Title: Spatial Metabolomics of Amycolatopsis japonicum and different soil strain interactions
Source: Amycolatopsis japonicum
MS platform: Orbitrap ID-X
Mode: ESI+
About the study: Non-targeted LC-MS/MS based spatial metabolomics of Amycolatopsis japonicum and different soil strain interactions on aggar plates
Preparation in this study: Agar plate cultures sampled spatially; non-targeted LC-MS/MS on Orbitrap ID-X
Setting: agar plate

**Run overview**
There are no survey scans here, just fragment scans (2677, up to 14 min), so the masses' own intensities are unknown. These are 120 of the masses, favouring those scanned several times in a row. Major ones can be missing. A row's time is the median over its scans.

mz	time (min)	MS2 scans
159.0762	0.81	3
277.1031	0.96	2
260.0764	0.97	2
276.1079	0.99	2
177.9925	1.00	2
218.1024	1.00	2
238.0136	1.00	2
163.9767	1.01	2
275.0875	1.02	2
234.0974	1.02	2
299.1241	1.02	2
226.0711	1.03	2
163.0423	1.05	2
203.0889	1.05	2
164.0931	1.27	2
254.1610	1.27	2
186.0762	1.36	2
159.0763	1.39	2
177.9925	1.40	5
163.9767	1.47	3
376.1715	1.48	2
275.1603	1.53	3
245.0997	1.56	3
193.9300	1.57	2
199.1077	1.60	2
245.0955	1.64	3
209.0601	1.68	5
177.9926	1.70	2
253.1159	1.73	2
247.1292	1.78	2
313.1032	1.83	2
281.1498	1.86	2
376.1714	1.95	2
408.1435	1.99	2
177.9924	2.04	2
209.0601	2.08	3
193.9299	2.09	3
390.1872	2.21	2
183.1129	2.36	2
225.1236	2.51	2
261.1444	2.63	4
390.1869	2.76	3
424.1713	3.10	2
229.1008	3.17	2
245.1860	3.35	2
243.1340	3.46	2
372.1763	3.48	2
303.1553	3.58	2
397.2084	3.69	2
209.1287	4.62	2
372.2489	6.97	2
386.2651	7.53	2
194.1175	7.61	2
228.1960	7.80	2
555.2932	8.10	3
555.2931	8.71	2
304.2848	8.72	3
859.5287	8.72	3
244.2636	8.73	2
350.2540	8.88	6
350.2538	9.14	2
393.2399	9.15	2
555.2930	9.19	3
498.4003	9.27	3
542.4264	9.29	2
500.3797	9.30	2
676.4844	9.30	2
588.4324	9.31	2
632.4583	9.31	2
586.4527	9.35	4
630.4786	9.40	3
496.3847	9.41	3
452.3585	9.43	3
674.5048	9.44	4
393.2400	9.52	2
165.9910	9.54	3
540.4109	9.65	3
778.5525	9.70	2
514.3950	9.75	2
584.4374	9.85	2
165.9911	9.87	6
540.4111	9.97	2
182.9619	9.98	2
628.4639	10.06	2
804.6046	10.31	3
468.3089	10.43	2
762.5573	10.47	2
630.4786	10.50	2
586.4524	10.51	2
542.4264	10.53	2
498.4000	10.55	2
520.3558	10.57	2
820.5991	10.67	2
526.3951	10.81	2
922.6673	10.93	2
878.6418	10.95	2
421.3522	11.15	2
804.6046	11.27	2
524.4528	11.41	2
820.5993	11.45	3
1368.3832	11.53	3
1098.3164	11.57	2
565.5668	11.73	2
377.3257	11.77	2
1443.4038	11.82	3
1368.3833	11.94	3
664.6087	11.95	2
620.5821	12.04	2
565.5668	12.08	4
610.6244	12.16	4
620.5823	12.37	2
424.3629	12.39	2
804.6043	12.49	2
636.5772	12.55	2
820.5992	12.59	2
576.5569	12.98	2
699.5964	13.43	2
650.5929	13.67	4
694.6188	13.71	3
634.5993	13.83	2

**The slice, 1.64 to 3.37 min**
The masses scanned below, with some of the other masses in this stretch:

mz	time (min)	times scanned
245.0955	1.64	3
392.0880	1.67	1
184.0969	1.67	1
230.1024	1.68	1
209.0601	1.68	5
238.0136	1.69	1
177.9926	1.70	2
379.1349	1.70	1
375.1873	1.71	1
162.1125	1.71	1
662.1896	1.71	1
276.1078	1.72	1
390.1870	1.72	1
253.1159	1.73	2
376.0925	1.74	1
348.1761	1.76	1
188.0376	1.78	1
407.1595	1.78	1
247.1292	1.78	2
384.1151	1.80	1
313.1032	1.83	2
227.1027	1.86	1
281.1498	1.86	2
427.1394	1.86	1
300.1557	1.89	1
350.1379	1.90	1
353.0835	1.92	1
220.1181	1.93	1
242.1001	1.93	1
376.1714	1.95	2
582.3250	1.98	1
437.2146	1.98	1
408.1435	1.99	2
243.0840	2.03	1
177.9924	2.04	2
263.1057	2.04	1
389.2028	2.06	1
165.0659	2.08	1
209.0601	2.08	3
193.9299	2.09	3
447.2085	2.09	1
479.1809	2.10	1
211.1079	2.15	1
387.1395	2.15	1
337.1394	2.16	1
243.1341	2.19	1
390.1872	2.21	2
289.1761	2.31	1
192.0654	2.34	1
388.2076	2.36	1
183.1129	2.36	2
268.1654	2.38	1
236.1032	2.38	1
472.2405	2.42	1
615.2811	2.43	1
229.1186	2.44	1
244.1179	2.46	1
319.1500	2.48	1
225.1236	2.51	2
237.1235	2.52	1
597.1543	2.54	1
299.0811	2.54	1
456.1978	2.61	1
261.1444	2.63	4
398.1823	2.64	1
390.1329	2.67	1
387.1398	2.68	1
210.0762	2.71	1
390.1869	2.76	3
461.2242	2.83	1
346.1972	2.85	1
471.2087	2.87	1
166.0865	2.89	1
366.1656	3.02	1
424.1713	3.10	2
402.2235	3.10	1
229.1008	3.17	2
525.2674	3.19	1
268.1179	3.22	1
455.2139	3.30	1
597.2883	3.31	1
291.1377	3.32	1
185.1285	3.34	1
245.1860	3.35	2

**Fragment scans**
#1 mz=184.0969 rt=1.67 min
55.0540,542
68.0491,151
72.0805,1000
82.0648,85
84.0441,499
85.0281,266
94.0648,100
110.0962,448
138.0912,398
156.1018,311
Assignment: Composition C9H14NO3+; not identified further. May be an in-source fragment. (p = 1.00).
Peak assignments: 55.0540: C4H7+; 68.0491: C4H6N+; 72.0805: C4H10N+; 82.0648: C5H8N+; 84.0441: C4H6NO+; 85.0281: C4H5O2+ loss of C5H9NO; 94.0648: C6H8N+ loss of C3H6O3; 110.0962: C7H12N+ loss of C2H2O3; 138.0912: C8H12NO+ loss of CH2O2; 156.1018: C8H14NO2+ loss of CO

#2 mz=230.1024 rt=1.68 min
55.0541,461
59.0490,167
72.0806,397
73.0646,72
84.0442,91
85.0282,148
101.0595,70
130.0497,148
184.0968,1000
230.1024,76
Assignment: Ion C10H16NO5+, likely [M+H]+ of C10H15NO5; structure open. (p = 0.81). Likely class: Carboxylic acids and derivatives.
Peak assignments: 55.0541: C4H7+; 59.0490: C3H7O+; 72.0806: C4H10N+; 73.0646: C4H9O+; 84.0442: C4H6NO+; 85.0282: C4H5O2+; 101.0595: C5H9O2+; 130.0497: C5H8NO3+; 184.0968: C9H14NO3+ loss of CH2O2; 230.1024: C10H16NO5+ precursor
Candidates for C10H15NO5 [M+H]+, with the chance of each: CC(C)C(C(=O)O)N1C(=O)CCC1C(=O)O (in silico) (16%); CC(C)C(C(=O)O)N1CC(C(=O)O)CC1=O (5%); not listed (79%)

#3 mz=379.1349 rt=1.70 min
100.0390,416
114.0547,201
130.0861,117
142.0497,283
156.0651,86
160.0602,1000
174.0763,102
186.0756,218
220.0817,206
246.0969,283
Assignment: Ion C14H23N2O10+, likely [M+H]+ of C14H22N2O10; structure open. (p = 0.98). Likely class: Carboxylic acids and derivatives.
Peak assignments: 100.0390: C4H6NO2+; 114.0547: C5H8NO2+; 130.0861: C6H12NO2+; 142.0497: C6H8NO3+; 156.0651: C7H10NO3+; 160.0602: C6H10NO4+; 174.0763: C7H12NO4+; 186.0756: C8H12NO4+; 220.0817: C8H14NO6+; 246.0969: C10H16NO6+

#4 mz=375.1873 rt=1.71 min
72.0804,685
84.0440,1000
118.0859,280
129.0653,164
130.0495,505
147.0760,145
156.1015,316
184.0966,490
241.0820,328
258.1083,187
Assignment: Ion C15H27N4O7+, likely [M+H]+ of C15H26N4O7; structure open. (p = 0.99). Likely class: Carboxylic acids and derivatives.
Peak assignments: 72.0804: C4H10N+; 84.0440: C4H6NO+; 118.0859: C5H12NO2+; 129.0653: C5H9N2O2+; 130.0495: C5H8NO3+; 147.0760: C5H11N2O3+; 156.1015: C8H14NO2+; 184.0966: C9H14NO3+; 241.0820: C10H13N2O5+; 258.1083: C10H16N3O5+
Candidates for C15H26N4O7 [M+H]+, with the chance of each: CC(C)C(NC(=O)CCC(N)C(=O)NC(CCC(N)=O)C(=O)O)C(=O)O (in silico) (15%); not listed (85%)

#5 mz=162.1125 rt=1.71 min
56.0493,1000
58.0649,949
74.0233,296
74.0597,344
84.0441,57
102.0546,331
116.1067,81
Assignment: Composition C7H16NO3+; not identified further. (p = 1.00).
Peak assignments: 56.0493: C3H6N+; 58.0649: C3H8N+; 74.0233: C2H4NO2+ loss of C5H12O; 74.0597: C3H8NO+ loss of C4H8O2; 84.0441: C4H6NO+; 102.0546: C4H8NO2+ loss of C3H8O; 116.1067: C6H14NO+ loss of CH2O2

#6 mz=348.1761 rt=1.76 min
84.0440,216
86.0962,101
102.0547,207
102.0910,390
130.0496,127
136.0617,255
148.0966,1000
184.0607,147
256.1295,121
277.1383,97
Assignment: Ion C14H26N3O7+, likely [M+H]+ of C14H25N3O7; structure open. (p = 0.96).
Peak assignments: 84.0440: C4H6NO+; 86.0962: C5H12N+; 102.0547: C4H8NO2+; 102.0910: C5H12NO+; 130.0496: C5H8NO3+; 148.0966: C6H14NO3+; 184.0607: C8H10NO4+; 256.1295: C11H18N3O4+ loss of C3H8O3; 277.1383: C11H21N2O6+ loss of C3H5NO

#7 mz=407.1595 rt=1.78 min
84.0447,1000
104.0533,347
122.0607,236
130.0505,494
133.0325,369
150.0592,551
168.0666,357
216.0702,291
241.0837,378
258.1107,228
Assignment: Ion C15H27N4O7S+, likely [M+H]+ of C15H26N4O7S; structure open. (p = 1.00).
Peak assignments: 84.0447: C4H6NO+; 104.0533: C4H10NS+; 122.0607: C7H8NO+; 130.0505: C5H8NO3+; 241.0837: C13H11N3O2+•
Candidates for C15H26N4O7S [M+H]+, with the chance of each: CSCCC(NC(=O)CCC(N)C(=O)NC(CCC(N)=O)C(=O)O)C(=O)O (in silico) (12%); not listed (88%)

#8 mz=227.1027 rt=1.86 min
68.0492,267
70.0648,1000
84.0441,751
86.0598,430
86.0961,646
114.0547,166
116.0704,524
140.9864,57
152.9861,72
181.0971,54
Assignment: Ion C10H15N2O4+, likely [M+H]+ of C10H14N2O4; structure open. (p = 0.84).
Peak assignments: 68.0492: C4H6N+; 70.0648: C4H8N+; 84.0441: C4H6NO+; 86.0598: C4H8NO+; 86.0961: C5H12N+; 114.0547: C5H8NO2+; 116.0704: C5H10NO2+; 181.0971: C9H13N2O2+ loss of CH2O2

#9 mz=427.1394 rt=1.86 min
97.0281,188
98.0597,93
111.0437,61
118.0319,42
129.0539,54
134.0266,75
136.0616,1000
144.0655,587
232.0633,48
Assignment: Ion C16H23N6O6S+, likely [M+H]+ of C16H22N6O6S; structure open. (p = 0.96). Likely class: 5'-deoxyribonucleosides.
Peak assignments: 97.0281: C5H5O2+; 98.0597: C5H8NO+; 111.0437: C6H7O2+; 118.0319: C4H8NOS+; 129.0539: C6H9O3+; 134.0266: C4H8NO2S+; 136.0616: C5H6N5+; 144.0655: C6H10NO3+; 232.0633: C9H14NO4S+
Candidates for C16H22N6O6S [M+H]+, with the chance of each: CC(=O)NC(CCSCC1OC(n2cnc3c(N)ncnc32)C(O)C1O)C(=O)O (in silico) (21%); not listed (79%)

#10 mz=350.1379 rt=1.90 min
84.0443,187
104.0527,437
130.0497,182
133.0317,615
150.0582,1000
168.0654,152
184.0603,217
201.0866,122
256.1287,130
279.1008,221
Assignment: Ion C13H24N3O6S+, likely [M+H]+ of C13H23N3O6S; structure open. (p = 1.00).
Peak assignments: 84.0443: C4H6NO+; 104.0527: C4H10NS+; 130.0497: C5H8NO3+; 133.0317: C5H9O2S+; 150.0582: C5H12NO2S+; 168.0654: C8H10NO3+; 184.0603: C8H10NO4+; 201.0866: C8H13N2O4+; 256.1287: C11H18N3O4+ loss of C2H6O2S; 279.1008: C10H19N2O5S+ loss of C3H5NO
Candidates for C13H23N3O6S [M+H]+, with the chance of each: CSCCC(NC(=O)CCC(NC(=O)C(C)N)C(=O)O)C(=O)O (in silico) (22%); not listed (78%)

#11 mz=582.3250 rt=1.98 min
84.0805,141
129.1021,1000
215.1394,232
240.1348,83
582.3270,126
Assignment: Ion C26H44N7O8+, likely [M+H]+ of C26H43N7O8; structure open. (p = 0.92).
Peak assignments: 84.0805: C5H10N+; 129.1021: C6H13N2O+; 215.1394: C10H19N2O3+; 582.3270: C26H44N7O8+ precursor
Candidates for C26H43N7O8 [M+H]+, with the chance of each: CC(C)C(NC(=O)C1CCCN1C(=O)C(CCCCN)NC(=O)C(CCC(N)=O)NC(=O)C1CCC(=O)N1)C(=O)O (in silico) (21%); not listed (79%)

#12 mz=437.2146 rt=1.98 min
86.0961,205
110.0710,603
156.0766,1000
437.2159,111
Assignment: Composition C19H29N6O6+; not identified further. (p = 0.96).
Peak assignments: 86.0961: C5H12N+; 110.0710: C5H8N3+; 156.0766: C6H10N3O2+; 437.2159: C19H29N6O6+ precursor

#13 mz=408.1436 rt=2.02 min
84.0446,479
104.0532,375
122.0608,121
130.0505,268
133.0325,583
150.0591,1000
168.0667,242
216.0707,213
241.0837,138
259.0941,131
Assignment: Ion C15H26N3O8S+, likely [M+H]+ of C15H25N3O8S; structure open. (p = 0.99).
Peak assignments: 84.0446: C4H6NO+; 104.0532: C4H10NS+; 122.0608: C7H8NO+; 130.0505: C5H8NO3+; 133.0325: C5H9O2S+; 216.0707: C5H14NO8+; 241.0837: C13H11N3O2+•; 259.0941: C13H13N3O3+•
Candidates for C15H25N3O8S [M+H]+, with the chance of each: gamma-Glutamyl-gamma-glutamyl-methionine, CSCCC(NC(=O)CCC(NC(=O)CCC(N)C(=O)O)C(=O)O)C(=O)O (23%); CSCCC(NC(=O)CCC(N)C(=O)NC(CCC(=O)O)C(=O)O)C(=O)O (in silico) (3%); not listed (74%)

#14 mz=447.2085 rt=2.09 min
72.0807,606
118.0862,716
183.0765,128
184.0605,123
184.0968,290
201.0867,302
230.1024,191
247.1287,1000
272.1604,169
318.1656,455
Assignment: Ion C18H31N4O9+, likely [M+H]+ of C18H30N4O9; structure open. (p = 0.99).
Peak assignments: 72.0807: C4H10N+; 118.0862: C5H12NO2+; 183.0765: C8H11N2O3+; 184.0605: C8H10NO4+; 184.0968: C9H14NO3+; 201.0867: C8H13N2O4+; 230.1024: C10H16NO5+; 247.1287: C10H19N2O5+; 272.1604: C12H22N3O4+; 318.1656: C13H24N3O6+

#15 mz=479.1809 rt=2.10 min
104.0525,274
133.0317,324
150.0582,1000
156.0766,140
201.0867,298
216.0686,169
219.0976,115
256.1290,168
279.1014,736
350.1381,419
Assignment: Ion C18H31N4O9S+, likely [M+H]+ of C18H30N4O9S; structure open. (p = 0.99). Likely class: Carboxylic acids and derivatives.
Peak assignments: 104.0525: C4H10NS+; 133.0317: C5H9O2S+; 150.0582: C5H12NO2S+; 156.0766: C6H10N3O2+; 201.0867: C8H13N2O4+; 216.0686: C9H14NO3S+; 219.0976: C8H15N2O5+; 256.1290: C11H18N3O4+; 350.1381: C13H24N3O6S+
Candidates for C18H30N4O9S [M+H]+, with the chance of each: CSCCC(NC(=O)CCC(NC(=O)C(C)NC(=O)CCC(N)C(=O)O)C(=O)O)C(=O)O (in silico) (12%); CSCCC(NC(=O)CCC(NC(=O)CCC(NC(=O)C(C)N)C(=O)O)C(=O)O)C(=O)O (in silico) (3%); not listed (85%)

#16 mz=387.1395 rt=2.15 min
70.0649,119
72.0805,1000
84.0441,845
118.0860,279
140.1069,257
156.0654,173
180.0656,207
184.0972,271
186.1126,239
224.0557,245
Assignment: Ion C16H23N2O9+, likely [M+H]+ of C16H22N2O9; structure open. (p = 0.82).
Peak assignments: 70.0649: C4H8N+; 72.0805: C4H10N+; 84.0441: C4H6NO+; 118.0860: C5H12NO2+; 140.1069: C8H14NO+; 156.0654: C7H10NO3+; 180.0656: C9H10NO3+; 184.0972: C9H14NO3+; 186.1126: C9H16NO3+; 224.0557: C10H10NO5+

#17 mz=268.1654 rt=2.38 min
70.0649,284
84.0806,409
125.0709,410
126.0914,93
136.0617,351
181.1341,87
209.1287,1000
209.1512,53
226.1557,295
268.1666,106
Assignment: Tentative composition C13H22N3O3+. (p = 0.66).
Peak assignments: 70.0649: C4H8N+; 84.0806: C5H10N+; 125.0709: C6H9N2O+; 126.0914: C7H12NO+; 181.1341: C10H17N2O+ loss of C3H5NO2; 209.1287: C11H17N2O2+ loss of C2H5NO; 268.1666: C13H22N3O3+ precursor

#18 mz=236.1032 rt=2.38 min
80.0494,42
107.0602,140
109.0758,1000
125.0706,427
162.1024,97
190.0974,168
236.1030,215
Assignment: Ion C11H14N3O3+, likely [M+H]+ of C11H13N3O3; structure open. (p = 0.76).
Peak assignments: 80.0494: C5H6N+; 107.0602: C6H7N2+; 109.0758: C6H9N2+; 125.0706: C6H9N2O+; 162.1024: C9H12N3+ loss of C2H2O3; 190.0974: C10H12N3O+ loss of CH2O2; 236.1030: C11H14N3O3+ precursor
Candidates for C11H13N3O3 [M+H]+, with the chance of each: Cc1cnc(CN2C(=O)CCC2C(=O)O)cn1 (in silico) (14%); Cc1nccnc1CN1C(=O)CCC1C(=O)O (in silico) (3%); not listed (83%)

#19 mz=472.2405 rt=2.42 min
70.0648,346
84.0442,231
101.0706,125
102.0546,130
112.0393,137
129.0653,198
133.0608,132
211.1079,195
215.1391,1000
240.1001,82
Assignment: Composition C20H34N5O8+; not identified further. (p = 0.97).
Peak assignments: 70.0648: C4H8N+; 84.0442: C4H6NO+; 101.0706: C4H9N2O+; 102.0546: C4H8NO2+; 112.0393: C5H6NO2+; 129.0653: C5H9N2O2+; 133.0608: C4H9N2O3+; 211.1079: C10H15N2O3+; 215.1391: C10H19N2O3+

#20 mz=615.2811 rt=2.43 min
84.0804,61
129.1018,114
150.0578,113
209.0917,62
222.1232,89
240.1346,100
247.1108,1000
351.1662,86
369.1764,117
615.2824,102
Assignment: Ion C26H43N6O9S+, likely [M+H]+ of C26H42N6O9S; structure open. (p = 0.95).
Peak assignments: 84.0804: C5H10N+; 129.1018: C6H13N2O+; 150.0578: C5H12NO2S+; 209.0917: C10H13N2O3+; 222.1232: C11H16N3O2+; 240.1346: C11H18N3O3+; 351.1662: C16H23N4O5+; 369.1764: C16H25N4O6+; 615.2824: C26H43N6O9S+ precursor
Candidates for C26H42N6O9S [M+H]+, with the chance of each: CSCCC(NC(=O)C1CCCN1C(=O)C(CCC(=O)O)NC(=O)C(CCCCN)NC(=O)C1CCC(=O)N1)C(=O)O (in silico) (23%); not listed (77%)

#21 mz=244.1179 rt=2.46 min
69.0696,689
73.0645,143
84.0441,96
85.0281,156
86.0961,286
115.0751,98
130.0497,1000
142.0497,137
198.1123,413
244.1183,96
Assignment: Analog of 3-hydroxy-C6-homoserine lactone (CCCC(O)CC(=O)NC1CCOC1=O); mass difference +27.9949, +CO. That gives C11H17NO5 ([M+H]+). The formula is firmer than the structure.
Peak assignments: 69.0696: C5H9+; 73.0645: C4H9O+; 84.0441: C4H6NO+; 85.0281: C4H5O2+; 115.0751: C6H11O2+; 130.0497: C5H8NO3+; 198.1123: C10H16NO3+ loss of CH2O2; 244.1183: C11H18NO5+ precursor

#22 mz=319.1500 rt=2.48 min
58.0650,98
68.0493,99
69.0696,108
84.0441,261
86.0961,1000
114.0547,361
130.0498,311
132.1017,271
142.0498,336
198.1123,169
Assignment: Ion C13H23N2O7+, likely [M+H]+ of C13H22N2O7; structure open. (p = 0.99).
Peak assignments: 58.0650: C3H8N+; 68.0493: C4H6N+; 69.0696: C5H9+; 84.0441: C4H6NO+; 86.0961: C5H12N+; 114.0547: C5H8NO2+; 130.0498: C5H8NO3+; 132.1017: C6H14NO2+; 142.0498: C6H8NO3+; 198.1123: C10H16NO3+

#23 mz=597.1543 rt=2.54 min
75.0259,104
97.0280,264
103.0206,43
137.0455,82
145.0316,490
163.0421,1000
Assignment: Composition C22H29N8O8S2+; not identified further. (p = 0.93).
Peak assignments: 75.0259: C3H7S+; 97.0280: C5H5O2+; 103.0206: C4H7OS+; 145.0316: C6H9O2S+; 163.0421: C6H11O3S+

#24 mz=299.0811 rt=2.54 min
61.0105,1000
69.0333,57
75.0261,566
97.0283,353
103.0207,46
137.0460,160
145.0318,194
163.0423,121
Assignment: C11H14N4O4S, seen as [M+H]+. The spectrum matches 5'-Methylthioinosine, CSCC1OC(n2cnc3c(=O)nc[nH]c32)C(O)C1O (MSI level 2).
Peak assignments: 61.0105: C2H5S+; 69.0333: C4H5O+; 75.0261: C3H7S+; 97.0283: C5H5O2+; 103.0207: C4H7OS+; 137.0460: C5H5N4O+ from *n1cnc2c(=O)nc[nH]c21; 145.0318: C6H9O2S+; 163.0423: C6H11O3S+ from *C1OC(CSC)C(O)C1O

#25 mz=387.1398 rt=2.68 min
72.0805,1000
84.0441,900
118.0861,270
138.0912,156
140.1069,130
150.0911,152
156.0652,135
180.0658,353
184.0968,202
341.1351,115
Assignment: Ion C16H23N2O9+, likely [M+H]+ of C16H22N2O9; structure open. (p = 0.82).
Peak assignments: 72.0805: C4H10N+; 84.0441: C4H6NO+; 118.0861: C5H12NO2+; 138.0912: C8H12NO+; 140.1069: C8H14NO+; 150.0911: C9H12NO+; 156.0652: C7H10NO3+; 180.0658: C9H10NO3+; 184.0968: C9H14NO3+

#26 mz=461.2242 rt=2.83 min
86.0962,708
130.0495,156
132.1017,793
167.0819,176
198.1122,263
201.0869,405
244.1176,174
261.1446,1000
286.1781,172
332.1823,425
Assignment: Ion C19H33N4O9+, likely [M+H]+ of C19H32N4O9; structure open. (p = 0.99).
Peak assignments: 86.0962: C5H12N+; 130.0495: C5H8NO3+; 132.1017: C6H14NO2+; 167.0819: C8H11N2O2+; 198.1122: C10H16NO3+; 201.0869: C8H13N2O4+; 244.1176: C11H18NO5+; 261.1446: C11H21N2O5+; 286.1781: C16H22N4O+•

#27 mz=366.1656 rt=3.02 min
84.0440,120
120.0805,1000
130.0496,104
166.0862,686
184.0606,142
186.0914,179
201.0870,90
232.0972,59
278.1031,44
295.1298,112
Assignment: Ion C17H24N3O6+, likely [M+H]+ of C17H23N3O6; structure open. (p = 1.00).
Peak assignments: 84.0440: C4H6NO+; 120.0805: C8H10N+; 130.0496: C5H8NO3+; 166.0862: C9H12NO2+; 184.0606: C8H10NO4+; 186.0914: C12H12NO+; 201.0870: C8H13N2O4+; 232.0972: C13H14NO3+
Candidates for C17H23N3O6 [M+H]+, with the chance of each: CC(N)C(=O)NC(CCC(=O)NC(Cc1ccccc1)C(=O)O)C(=O)O (in silico) (22%); not listed (78%)

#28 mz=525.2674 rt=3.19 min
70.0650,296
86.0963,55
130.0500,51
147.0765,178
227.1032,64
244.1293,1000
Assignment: Composition C23H37N6O8+; not identified further. (p = 0.94).
Peak assignments: 70.0650: C4H8N+; 86.0963: C5H12N+; 130.0500: C5H8NO3+; 147.0765: C5H11N2O3+; 227.1032: C11H11N6+; 244.1293: C10H18N3O4+

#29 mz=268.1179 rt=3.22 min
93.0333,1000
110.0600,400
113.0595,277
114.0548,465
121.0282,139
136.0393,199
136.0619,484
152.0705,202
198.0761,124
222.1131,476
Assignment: Ion C13H18NO5+, likely [M+H]+ of C13H17NO5; structure open. (p = 0.90).
Peak assignments: 93.0333: C6H5O+; 110.0600: C6H8NO+; 113.0595: C6H9O2+; 114.0548: C5H8NO2+; 121.0282: C7H5O2+; 136.0393: C7H6NO2+; 152.0705: C8H10NO2+; 198.0761: C9H12NO4+ loss of C4H6O
Candidates for C13H17NO5 [M+H]+, with the chance of each: CCCc1cc(O)c(C2CCC(C(=O)O)N2)c(=O)o1 (in silico) (11%); not listed (89%)

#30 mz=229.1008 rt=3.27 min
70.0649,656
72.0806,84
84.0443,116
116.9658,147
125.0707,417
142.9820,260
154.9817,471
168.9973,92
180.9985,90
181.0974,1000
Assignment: Ion C10H17N2O2S+, likely [M+H]+ of C10H16N2O2S; structure open. (p = 0.95).
Peak assignments: 70.0649: C4H8N+; 72.0806: C4H10N+; 84.0443: C4H6NO+; 125.0707: C6H9N2O+; 181.0974: C9H13N2O2+ loss of CH4S
Candidates for C10H16N2O2S [M+H]+, with the chance of each: cyclo(methionylpropyl), CSCCC1NC(=O)C2CCCN2C1=O (31%); not listed (69%)

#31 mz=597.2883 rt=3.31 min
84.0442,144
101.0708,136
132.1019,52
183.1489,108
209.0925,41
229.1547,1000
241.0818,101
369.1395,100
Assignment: Ion C26H41N6O10+, likely [M+H]+ of C26H40N6O10; structure open. (p = 0.96).
Peak assignments: 84.0442: C4H6NO+; 101.0708: C4H9N2O+; 132.1019: C6H14NO2+; 183.1489: C10H19N2O+; 209.0925: C10H13N2O3+; 229.1547: C11H21N2O3+; 369.1395: C15H21N4O7+
Candidates for C26H40N6O10 [M+H]+, with the chance of each: CCC(C)C(NC(=O)C1CCCN1C(=O)C(CCC(N)=O)NC(=O)C(CCC(=O)O)NC(=O)C1CCC(=O)N1)C(=O)O (in silico) (11%); CC(C)CC(NC(=O)C1CCCN1C(=O)C(CCC(N)=O)NC(=O)C(CCC(=O)O)NC(=O)C1CCC(=O)N1)C(=O)O (in silico) (3%); not listed (86%)

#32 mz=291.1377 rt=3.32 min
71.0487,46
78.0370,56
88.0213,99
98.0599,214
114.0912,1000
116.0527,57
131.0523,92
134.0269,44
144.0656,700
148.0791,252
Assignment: Ion C12H23N2O4S+, likely [M+H]+ of C12H22N2O4S; structure open. (p = 0.99). Likely class: Carboxylic acids and derivatives.
Peak assignments: 71.0487: C4H7O+; 78.0370: C2H8NS+; 88.0213: C3H6NS+; 98.0599: C5H8NO+; 114.0912: C6H12NO+; 116.0527: C5H10NS+; 131.0523: C6H11OS+; 134.0269: C4H8NO2S+; 144.0656: C6H10NO3+; 148.0791: C6H14NOS+

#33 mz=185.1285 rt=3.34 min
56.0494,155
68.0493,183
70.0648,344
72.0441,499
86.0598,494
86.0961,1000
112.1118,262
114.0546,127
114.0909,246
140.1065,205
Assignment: Composition C9H17N2O2+; not identified further. (p = 0.98). Likely class: Carboxylic acids and derivatives.
Peak assignments: 56.0494: C3H6N+; 68.0493: C4H6N+; 70.0648: C4H8N+; 72.0441: C3H6NO+; 86.0598: C4H8NO+ loss of C5H9NO; 86.0961: C5H12N+ loss of C4H5NO2; 112.1118: C7H14N+ loss of C2H3NO2; 114.0546: C5H8NO2+ loss of C4H9N; 114.0909: C6H12NO+ loss of C3H5NO; 140.1065: C8H14NO+ loss of CH3NO

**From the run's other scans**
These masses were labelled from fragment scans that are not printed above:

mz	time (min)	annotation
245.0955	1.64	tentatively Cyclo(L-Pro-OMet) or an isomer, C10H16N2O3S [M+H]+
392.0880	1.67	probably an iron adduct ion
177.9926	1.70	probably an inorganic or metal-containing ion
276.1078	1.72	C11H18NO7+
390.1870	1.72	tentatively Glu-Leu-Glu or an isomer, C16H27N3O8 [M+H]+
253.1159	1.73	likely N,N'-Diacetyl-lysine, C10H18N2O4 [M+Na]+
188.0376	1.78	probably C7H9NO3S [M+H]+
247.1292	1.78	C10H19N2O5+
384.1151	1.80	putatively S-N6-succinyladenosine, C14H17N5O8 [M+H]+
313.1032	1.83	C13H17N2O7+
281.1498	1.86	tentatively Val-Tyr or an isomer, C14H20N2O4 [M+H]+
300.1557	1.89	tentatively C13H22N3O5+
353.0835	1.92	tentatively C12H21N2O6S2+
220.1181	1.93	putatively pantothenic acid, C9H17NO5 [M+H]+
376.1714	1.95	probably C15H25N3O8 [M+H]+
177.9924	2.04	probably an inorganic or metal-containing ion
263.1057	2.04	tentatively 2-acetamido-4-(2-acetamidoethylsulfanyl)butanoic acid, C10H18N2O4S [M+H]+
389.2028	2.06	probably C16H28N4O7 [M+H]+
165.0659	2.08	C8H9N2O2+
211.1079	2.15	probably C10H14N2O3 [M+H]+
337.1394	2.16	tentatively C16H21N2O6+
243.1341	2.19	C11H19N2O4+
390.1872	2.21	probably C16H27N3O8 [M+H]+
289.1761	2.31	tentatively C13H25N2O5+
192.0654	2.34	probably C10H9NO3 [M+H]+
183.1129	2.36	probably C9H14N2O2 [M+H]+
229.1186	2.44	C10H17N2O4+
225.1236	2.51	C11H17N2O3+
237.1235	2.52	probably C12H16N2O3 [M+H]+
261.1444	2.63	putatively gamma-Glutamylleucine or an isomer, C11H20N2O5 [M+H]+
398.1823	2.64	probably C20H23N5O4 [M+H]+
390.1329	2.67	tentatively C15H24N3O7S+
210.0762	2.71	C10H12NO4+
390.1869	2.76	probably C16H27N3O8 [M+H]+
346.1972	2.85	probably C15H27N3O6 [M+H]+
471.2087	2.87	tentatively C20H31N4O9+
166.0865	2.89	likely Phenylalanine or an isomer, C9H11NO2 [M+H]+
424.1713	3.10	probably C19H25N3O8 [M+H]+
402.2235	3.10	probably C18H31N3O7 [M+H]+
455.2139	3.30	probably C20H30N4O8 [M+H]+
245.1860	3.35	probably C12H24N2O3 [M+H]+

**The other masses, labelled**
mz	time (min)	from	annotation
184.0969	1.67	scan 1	C9H14NO3+
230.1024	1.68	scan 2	probably C10H15NO5 [M+H]+
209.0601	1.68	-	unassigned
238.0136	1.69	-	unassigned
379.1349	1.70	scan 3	probably C14H22N2O10 [M+H]+
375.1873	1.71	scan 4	probably C15H26N4O7 [M+H]+
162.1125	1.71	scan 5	C7H16NO3+
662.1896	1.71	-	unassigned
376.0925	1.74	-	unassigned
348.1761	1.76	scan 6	probably C14H25N3O7 [M+H]+
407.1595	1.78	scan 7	probably C15H26N4O7S [M+H]+
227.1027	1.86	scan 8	probably C10H14N2O4 [M+H]+
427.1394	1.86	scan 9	probably C16H22N6O6S [M+H]+
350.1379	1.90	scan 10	probably C13H23N3O6S [M+H]+
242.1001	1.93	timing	probably [M+Na]+ of the molecule that gives 220.1181 (putatively pantothenic acid)
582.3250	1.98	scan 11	probably C26H43N7O8 [M+H]+
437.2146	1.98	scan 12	C19H29N6O6+
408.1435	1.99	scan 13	probably C15H25N3O8S [M+H]+
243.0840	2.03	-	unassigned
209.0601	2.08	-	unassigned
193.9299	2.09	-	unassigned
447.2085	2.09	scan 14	probably C18H30N4O9 [M+H]+
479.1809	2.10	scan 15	probably C18H30N4O9S [M+H]+
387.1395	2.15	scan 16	probably C16H22N2O9 [M+H]+
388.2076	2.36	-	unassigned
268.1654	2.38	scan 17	tentatively C13H22N3O3+
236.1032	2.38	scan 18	probably C11H13N3O3 [M+H]+
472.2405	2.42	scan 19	C20H34N5O8+
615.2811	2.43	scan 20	probably C26H42N6O9S [M+H]+
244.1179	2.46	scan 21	probably C11H17NO5 [M+H]+
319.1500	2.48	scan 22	probably C13H22N2O7 [M+H]+
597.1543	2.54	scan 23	C22H29N8O8S2+
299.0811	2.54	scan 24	putatively 5'-Methylthioinosine, C11H14N4O4S [M+H]+
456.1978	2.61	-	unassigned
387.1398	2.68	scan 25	probably C16H22N2O9 [M+H]+
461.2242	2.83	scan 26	probably C19H32N4O9 [M+H]+
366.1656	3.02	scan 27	probably C17H23N3O6 [M+H]+
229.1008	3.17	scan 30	probably C10H16N2O2S [M+H]+
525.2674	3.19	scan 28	C23H37N6O8+
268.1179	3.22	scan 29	probably C13H17NO5 [M+H]+
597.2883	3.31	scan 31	probably C26H40N6O10 [M+H]+
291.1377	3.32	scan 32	probably C12H22N2O4S [M+H]+
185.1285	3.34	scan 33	C9H17N2O2+

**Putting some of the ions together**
- At 1.93 min, 2 masses probably come from one molecule, putatively pantothenic acid (C9H17NO5): 220.1181 [M+H]+ and 242.1001 [M+Na]+.